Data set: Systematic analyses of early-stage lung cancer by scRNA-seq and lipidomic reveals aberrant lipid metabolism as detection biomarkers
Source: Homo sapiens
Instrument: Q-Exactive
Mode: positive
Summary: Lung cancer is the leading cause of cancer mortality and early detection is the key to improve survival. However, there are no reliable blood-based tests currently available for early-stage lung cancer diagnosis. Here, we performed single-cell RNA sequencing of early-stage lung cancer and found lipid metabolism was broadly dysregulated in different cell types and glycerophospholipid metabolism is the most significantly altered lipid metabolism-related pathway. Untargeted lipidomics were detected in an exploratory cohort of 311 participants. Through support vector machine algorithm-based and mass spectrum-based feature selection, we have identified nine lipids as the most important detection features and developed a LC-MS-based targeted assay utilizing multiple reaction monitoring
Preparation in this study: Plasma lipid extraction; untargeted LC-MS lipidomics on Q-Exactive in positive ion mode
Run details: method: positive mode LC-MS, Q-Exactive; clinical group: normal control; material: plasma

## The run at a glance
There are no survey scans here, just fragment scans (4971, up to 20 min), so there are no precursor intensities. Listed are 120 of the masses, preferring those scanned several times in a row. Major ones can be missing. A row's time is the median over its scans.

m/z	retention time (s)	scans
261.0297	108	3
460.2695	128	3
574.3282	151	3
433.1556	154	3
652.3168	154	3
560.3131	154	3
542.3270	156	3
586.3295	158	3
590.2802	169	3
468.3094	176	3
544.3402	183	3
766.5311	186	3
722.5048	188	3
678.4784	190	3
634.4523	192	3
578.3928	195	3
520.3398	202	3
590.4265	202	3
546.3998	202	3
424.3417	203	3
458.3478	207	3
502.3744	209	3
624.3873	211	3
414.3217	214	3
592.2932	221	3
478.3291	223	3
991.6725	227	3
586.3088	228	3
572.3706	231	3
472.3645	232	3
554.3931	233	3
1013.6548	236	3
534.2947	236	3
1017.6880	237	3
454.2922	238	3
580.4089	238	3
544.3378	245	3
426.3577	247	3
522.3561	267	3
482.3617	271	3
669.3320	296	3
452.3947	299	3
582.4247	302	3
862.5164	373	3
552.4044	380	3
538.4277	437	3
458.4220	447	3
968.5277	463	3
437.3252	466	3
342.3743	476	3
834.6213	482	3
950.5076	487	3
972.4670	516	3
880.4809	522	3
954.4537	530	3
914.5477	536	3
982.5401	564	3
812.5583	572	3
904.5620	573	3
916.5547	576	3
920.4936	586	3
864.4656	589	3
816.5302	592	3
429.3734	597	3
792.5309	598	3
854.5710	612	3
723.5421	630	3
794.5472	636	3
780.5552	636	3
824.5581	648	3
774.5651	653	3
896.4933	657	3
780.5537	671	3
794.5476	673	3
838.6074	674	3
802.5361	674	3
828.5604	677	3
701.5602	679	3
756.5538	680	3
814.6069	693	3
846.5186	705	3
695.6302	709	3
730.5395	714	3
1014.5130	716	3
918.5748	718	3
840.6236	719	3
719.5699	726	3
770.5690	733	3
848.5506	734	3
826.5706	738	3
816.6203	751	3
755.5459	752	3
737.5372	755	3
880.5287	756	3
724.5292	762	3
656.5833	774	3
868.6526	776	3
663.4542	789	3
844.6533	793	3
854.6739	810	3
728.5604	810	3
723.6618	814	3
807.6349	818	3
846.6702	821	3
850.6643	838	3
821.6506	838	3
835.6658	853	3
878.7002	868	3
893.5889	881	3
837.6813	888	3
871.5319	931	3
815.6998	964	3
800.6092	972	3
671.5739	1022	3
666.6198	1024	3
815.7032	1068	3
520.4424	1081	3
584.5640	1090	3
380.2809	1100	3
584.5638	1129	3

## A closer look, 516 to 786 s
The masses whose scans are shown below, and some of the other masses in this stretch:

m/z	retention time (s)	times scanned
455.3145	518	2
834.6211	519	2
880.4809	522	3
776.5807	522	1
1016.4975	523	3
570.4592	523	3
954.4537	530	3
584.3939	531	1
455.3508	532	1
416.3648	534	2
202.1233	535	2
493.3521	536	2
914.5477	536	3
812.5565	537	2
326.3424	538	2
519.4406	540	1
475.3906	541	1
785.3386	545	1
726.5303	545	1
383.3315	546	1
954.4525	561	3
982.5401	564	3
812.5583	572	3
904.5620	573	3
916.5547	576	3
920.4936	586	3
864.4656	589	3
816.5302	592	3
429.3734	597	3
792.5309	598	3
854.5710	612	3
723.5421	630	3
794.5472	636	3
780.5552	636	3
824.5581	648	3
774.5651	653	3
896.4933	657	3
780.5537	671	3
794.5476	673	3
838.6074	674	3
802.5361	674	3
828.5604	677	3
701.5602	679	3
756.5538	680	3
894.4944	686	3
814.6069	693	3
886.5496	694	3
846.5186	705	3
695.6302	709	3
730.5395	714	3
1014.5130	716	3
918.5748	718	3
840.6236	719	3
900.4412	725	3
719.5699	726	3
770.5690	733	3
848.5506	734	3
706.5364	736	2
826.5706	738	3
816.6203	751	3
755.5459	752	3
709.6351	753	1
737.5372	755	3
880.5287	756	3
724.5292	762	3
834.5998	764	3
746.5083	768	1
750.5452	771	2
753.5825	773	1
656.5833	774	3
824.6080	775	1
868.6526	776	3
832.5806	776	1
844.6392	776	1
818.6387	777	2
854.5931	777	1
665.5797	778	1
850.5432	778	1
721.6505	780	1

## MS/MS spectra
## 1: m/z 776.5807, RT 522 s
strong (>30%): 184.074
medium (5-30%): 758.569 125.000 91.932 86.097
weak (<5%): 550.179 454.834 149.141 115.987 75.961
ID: Fragments: 184.074 C5H15NO4P+, 86.097 C5H12N+. Ion C42H83NO9P+, likely [M+H]+ of C42H82NO9P; structure open. Estimated probability 0.82. Likely class: Glycerophospholipids.

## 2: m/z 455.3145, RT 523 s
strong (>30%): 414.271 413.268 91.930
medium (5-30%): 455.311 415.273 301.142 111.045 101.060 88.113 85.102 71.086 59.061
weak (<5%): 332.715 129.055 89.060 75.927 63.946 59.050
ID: Neutral losses: C3H6 to 413.268. Fragments: 413.268 C24H38NaO4+, 101.060 C5H9O2+. Ion formula probably C27H44NaO4+.

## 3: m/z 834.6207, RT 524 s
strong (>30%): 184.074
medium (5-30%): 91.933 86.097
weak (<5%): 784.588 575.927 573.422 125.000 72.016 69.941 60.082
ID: Assigned ions: 184.074 C5H15NO4P+, 86.097 C5H12N+. Ion C45H89NO10P+, likely [M+H]+ of C45H88NO10P; structure open. Estimated probability 0.80. Likely class: Glycerophospholipids.

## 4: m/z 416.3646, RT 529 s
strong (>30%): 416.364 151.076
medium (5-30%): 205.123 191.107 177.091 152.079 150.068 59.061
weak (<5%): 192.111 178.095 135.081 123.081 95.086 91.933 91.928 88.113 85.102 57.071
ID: Fragments with one fitting formula: 59.061 C2H7N2+. Ranked ion formulas (unconfirmed): C26H46N3O+ 0.37. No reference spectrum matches.

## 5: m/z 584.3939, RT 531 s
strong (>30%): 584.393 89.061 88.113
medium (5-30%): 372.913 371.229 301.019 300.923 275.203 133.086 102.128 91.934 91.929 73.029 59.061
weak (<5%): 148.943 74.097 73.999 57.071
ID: Fragments with one fitting formula: 102.128 C6H16N+, 89.061 C4H9O2+, 88.113 C5H14N+, 73.029 C3H5O2+, 59.061 C2H7N2+. Often a marker: 89.061 (polyethylene glycol unit); isomers are possible. No formula scored well. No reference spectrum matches.

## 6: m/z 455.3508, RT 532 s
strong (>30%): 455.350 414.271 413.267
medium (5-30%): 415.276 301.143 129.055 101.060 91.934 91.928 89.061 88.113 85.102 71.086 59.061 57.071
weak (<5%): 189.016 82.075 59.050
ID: The ion is C28H48NaO3+. This ion alone may not settle the call. Some main peaks are unassigned, so the spectrum may be mixed.

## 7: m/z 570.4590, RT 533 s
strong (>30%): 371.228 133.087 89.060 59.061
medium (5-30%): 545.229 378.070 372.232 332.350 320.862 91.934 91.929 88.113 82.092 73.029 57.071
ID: Fragments with one fitting formula: 89.060 C4H9O2+, 88.113 C5H14N+, 73.029 C3H5O2+, 59.061 C2H7N2+, 57.071 C4H9+. Often a marker: 89.060 (polyethylene glycol unit); isomers are possible. No formula scored well. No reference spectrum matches.

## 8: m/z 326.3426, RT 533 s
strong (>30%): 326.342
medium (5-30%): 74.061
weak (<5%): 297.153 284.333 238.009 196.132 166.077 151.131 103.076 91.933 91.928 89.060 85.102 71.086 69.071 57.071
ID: Neutral losses: C2H2O to 284.333. Ion C21H44NO+, likely [M+H]+ of C21H43NO; structure open. Estimated probability 0.82. Likely class: Carboxylic acids and derivatives. A better scan would help confirm this.
Structure candidates for C21H43NO [M+H]+, most likely first:
  39% N-methyl-N-octadecylacetamide, CCCCCCCCCCCCCCCCCCN(C)C(C)=O
  61% other

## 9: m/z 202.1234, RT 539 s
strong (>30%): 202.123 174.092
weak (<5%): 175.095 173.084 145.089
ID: Neutral losses: C2H4 to 174.092. [M+H]+ of C13H15NO; best candidate, uncertain: 6-ethoxy-2,4-dimethylquinoline, CCOc1ccc2nc(C)cc(C)c2c1. Estimated probability 0.67. Likely class: Quinolines and derivatives.
Structure candidates for C13H15NO [M+H]+, most likely first:
  67% 6-ethoxy-2,4-dimethylquinoline, CCOc1ccc2nc(C)cc(C)c2c1
  33% other

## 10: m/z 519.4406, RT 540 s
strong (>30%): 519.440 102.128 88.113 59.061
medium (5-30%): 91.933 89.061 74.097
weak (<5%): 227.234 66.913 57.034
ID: The ion is C31H60NaO4+. This ion alone may not settle the call. Some main peaks are unassigned, so the spectrum may be mixed.

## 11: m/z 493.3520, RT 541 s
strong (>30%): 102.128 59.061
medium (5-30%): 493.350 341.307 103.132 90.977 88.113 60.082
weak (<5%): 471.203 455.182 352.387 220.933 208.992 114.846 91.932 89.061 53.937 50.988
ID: Ion formula probably C27H50NaO6+. A better scan would help confirm this. Some main peaks are unassigned, so the spectrum may be mixed.

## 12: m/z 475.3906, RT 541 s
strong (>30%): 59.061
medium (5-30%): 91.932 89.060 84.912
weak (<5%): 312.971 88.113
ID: Fragments with one fitting formula: 89.060 C4H9O2+, 59.061 C2H7N2+. Ranked ion formulas (unconfirmed): C29H51N2O3+ 0.47. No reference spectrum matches.

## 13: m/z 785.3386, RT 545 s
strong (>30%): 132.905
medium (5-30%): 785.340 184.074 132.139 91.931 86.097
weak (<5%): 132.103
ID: Fragments with one fitting formula: 132.139 C7H18NO+, 86.097 C5H12N+. No formula scored well. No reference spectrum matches.

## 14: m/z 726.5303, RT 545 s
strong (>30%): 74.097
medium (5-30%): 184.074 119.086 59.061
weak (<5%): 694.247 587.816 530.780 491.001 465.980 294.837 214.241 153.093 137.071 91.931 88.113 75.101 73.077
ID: Fragments with one fitting formula: 119.086 C9H11+, 74.097 C4H12N+, 59.061 C2H7N2+. No formula scored well. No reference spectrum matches.

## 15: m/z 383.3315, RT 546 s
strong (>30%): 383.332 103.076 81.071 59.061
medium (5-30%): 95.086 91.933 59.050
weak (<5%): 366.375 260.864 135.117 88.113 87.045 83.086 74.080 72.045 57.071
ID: The ion is C27H43O+. A better scan would help confirm this.

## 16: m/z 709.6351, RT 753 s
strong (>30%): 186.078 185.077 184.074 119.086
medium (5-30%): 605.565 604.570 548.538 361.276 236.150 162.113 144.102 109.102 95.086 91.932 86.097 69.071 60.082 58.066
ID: Fragments with one fitting formula: 119.086 C9H11+, 95.086 C7H11+, 86.097 C5H12N+, 69.071 C5H9+, 58.066 C3H8N+. No formula scored well. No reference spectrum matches.

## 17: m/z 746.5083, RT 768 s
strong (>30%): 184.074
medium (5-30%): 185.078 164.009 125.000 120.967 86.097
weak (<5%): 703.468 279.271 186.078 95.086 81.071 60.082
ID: Assigned ions: 164.009 C2H8NNaO4P+, 86.097 C5H12N+. Ion formula probably C41H74NNaO7P+. Estimated probability 0.72. Likely class: Glycerophospholipids.

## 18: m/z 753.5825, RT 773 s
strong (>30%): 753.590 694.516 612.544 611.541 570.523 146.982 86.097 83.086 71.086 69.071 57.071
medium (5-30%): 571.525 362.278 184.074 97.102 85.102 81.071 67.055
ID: Neutral losses: C3H9N to 694.516. Fragment formulas: 612.544 C35H76NNaO3P+, 86.097 C5H12N+. Ion C41H83N2NaO6P+, likely [M+Na]+ of C41H83N2O6P; structure open. Estimated probability 0.75.

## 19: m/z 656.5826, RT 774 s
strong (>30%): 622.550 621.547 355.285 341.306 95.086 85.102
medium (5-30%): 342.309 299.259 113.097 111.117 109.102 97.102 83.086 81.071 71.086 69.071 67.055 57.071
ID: Neutral losses: H2O + NH3 to 621.547. Fragments: 621.547 C39H73O5+, 355.285 C21H39O4+, 341.306 C21H41O3+. Ion formula probably C39H78NO6+.

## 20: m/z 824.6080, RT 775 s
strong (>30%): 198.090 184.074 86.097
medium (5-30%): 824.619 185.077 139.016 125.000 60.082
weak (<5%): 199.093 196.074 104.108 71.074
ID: Fragments with one fitting formula: 86.097 C5H12N+, 60.082 C3H10N+. No formula scored well. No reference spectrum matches.

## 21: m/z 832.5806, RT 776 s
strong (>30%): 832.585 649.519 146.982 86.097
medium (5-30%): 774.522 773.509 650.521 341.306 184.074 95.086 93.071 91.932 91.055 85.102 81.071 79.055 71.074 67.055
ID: Neutral losses: C3H9N to 773.509. Fragment formulas: 146.982 C2H5NaO4P+, 86.097 C5H12N+. Ion C46H84NNaO8P+, likely [M+Na]+ of C46H84NO8P; structure open. Estimated probability 0.84. Likely class: Glycerophospholipids.

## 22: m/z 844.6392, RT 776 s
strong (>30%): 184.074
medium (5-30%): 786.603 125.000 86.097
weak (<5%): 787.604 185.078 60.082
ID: Assigned product ions: 786.603 C44H85NO8P+, 184.074 C5H15NO4P+, 125.000 C2H6O4P+, 86.097 C5H12N+. Ion formula probably C47H91NO9P+. Estimated probability 0.65. Likely class: Glycerophospholipids.

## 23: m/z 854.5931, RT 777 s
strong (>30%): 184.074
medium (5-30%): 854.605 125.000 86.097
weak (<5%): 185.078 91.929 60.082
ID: Ion formula probably C45H86NNaO10P+. This ion alone may not settle the call. Estimated probability 0.65.

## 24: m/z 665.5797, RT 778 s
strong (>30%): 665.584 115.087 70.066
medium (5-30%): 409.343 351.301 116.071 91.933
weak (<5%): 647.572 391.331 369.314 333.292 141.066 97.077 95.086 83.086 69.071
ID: Assigned ions: 115.087 C5H11N2O+, 70.066 C4H8N+. Ion C40H77N2O5+, likely [M+H]+ of C40H76N2O5; structure open. Estimated probability 0.96. Likely class: Carboxylic acids and derivatives.
Structure candidates for C40H76N2O5 [M+H]+, most likely first:
  13% CCCCCCCCCC=CCCCCCCCC(=O)OC(CCCCCCCC)CCCCCCC(=O)NC(CCCN)C(=O)O
  7% CCCCCCCCCCCCCC(CC(=O)NC(CCCN)C(=O)O)OC(=O)CCCCCCCCCC1CC1CCCCCC
  5% CCCCCCCCCC=CC(CCCCCCC(=O)NC(CCCN)C(=O)O)OC(=O)CCCCCCCCCCCCCCC
  4% CCCCCCCCC=CCCCC(CCCCCCCC(=O)NC(CCCN)C(=O)O)OC(=O)CCCCCCCCCCCC
  4% CCCCCCCCCC=CCCCCCCCC(=O)OC(CCCCCCC)CCCCCCCC(=O)NC(CCCN)C(=O)O (in silico)
  67% other

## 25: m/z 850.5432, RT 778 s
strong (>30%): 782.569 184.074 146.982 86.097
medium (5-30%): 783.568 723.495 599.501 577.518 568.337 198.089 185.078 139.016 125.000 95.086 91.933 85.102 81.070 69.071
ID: Fragments with one fitting formula: 95.086 C7H11+, 86.097 C5H12N+, 85.102 C6H13+, 81.070 C6H9+, 69.071 C5H9+. No formula scored well. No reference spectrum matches.

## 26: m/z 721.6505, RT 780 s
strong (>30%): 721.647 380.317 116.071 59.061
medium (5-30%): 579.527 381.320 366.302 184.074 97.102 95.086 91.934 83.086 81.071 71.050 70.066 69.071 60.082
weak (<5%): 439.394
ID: Fragments with one fitting formula: 116.071 C5H10NO2+, 83.086 C6H11+, 70.066 C4H8N+, 60.082 C3H10N+, 59.061 C2H7N2+. Often a marker: 70.066 (proline immonium); isomers are possible. No formula scored well. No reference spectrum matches.

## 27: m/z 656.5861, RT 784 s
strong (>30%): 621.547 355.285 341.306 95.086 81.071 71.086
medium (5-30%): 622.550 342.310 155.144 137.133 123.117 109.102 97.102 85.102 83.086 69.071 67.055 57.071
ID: Fragment formulas: 621.547 C39H73O5+, 355.285 C21H39O4+, 341.306 C21H41O3+, 95.086 C7H11+, 81.071 C6H9+, 71.086 C5H11+. Ion formula probably C39H78NO6+.

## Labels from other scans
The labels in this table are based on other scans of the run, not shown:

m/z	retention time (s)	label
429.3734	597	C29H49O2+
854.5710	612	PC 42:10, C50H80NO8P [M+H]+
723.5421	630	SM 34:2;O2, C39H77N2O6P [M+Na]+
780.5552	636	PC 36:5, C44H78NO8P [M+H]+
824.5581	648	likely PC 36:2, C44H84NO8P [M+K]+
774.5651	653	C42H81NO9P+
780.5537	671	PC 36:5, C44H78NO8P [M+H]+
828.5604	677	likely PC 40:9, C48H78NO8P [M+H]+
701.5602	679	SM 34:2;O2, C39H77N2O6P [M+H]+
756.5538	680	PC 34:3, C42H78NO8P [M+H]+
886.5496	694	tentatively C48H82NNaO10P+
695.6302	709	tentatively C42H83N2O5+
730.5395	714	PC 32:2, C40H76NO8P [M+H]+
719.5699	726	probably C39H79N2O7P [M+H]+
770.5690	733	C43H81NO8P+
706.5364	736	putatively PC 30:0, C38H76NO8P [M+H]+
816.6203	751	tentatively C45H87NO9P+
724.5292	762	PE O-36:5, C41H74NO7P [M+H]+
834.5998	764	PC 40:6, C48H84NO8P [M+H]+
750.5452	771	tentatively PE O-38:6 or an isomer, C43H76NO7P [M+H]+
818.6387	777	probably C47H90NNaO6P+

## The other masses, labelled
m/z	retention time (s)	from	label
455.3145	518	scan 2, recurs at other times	tentatively C27H44NaO4+ (perhaps background, or a peak's tail)
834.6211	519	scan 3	probably C45H88NO10P [M+H]+
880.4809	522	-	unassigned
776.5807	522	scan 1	probably C42H82NO9P [M+H]+
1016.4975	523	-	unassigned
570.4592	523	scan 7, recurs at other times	unassigned (perhaps background, or a peak's tail)
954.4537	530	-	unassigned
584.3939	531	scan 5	unassigned
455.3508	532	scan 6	probably C28H48NaO3+ (the spectrum may be mixed)
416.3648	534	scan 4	unassigned
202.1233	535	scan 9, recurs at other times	tentatively 6-ethoxy-2,4-dimethylquinoline, C13H15NO [M+H]+ (perhaps background, or a peak's tail)
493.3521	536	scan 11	tentatively C27H50NaO6+ (the spectrum may be mixed)
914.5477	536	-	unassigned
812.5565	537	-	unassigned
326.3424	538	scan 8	probably C21H43NO [M+H]+
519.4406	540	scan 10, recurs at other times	probably C31H60NaO4+ (the spectrum may be mixed) (perhaps background, or a peak's tail)
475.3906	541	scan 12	unassigned
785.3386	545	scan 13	unassigned
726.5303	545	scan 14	unassigned
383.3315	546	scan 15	probably C27H43O+
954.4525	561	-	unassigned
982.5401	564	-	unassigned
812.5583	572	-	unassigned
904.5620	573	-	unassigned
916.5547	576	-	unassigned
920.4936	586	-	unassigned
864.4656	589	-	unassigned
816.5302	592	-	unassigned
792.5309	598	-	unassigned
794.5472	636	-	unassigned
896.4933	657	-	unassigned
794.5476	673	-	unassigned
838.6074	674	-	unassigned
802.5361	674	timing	probably [M+Na]+ of the molecule that gives 780.5537 (PC 36:5)
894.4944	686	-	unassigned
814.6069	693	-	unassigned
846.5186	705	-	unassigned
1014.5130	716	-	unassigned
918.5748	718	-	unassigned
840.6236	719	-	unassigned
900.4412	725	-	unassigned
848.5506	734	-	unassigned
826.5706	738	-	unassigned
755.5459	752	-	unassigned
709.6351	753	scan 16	unassigned
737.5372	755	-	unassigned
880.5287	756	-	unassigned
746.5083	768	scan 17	tentatively C41H74NNaO7P+
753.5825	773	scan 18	probably C41H83N2O6P [M+Na]+
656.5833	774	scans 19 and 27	tentatively C39H78NO6+
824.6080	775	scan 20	unassigned
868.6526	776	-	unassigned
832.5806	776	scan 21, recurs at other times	probably C46H84NO8P [M+Na]+ (perhaps background, or a peak's tail)
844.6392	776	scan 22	tentatively C47H91NO9P+
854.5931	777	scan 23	tentatively C45H86NNaO10P+
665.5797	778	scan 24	probably C40H76N2O5 [M+H]+
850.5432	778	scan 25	unassigned
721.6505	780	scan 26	unassigned

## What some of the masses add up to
- At 671 s, 2 masses probably come from one molecule, PC 36:5 (C44H78NO8P): 780.5537 [M+H]+ and 802.5361 [M+Na]+.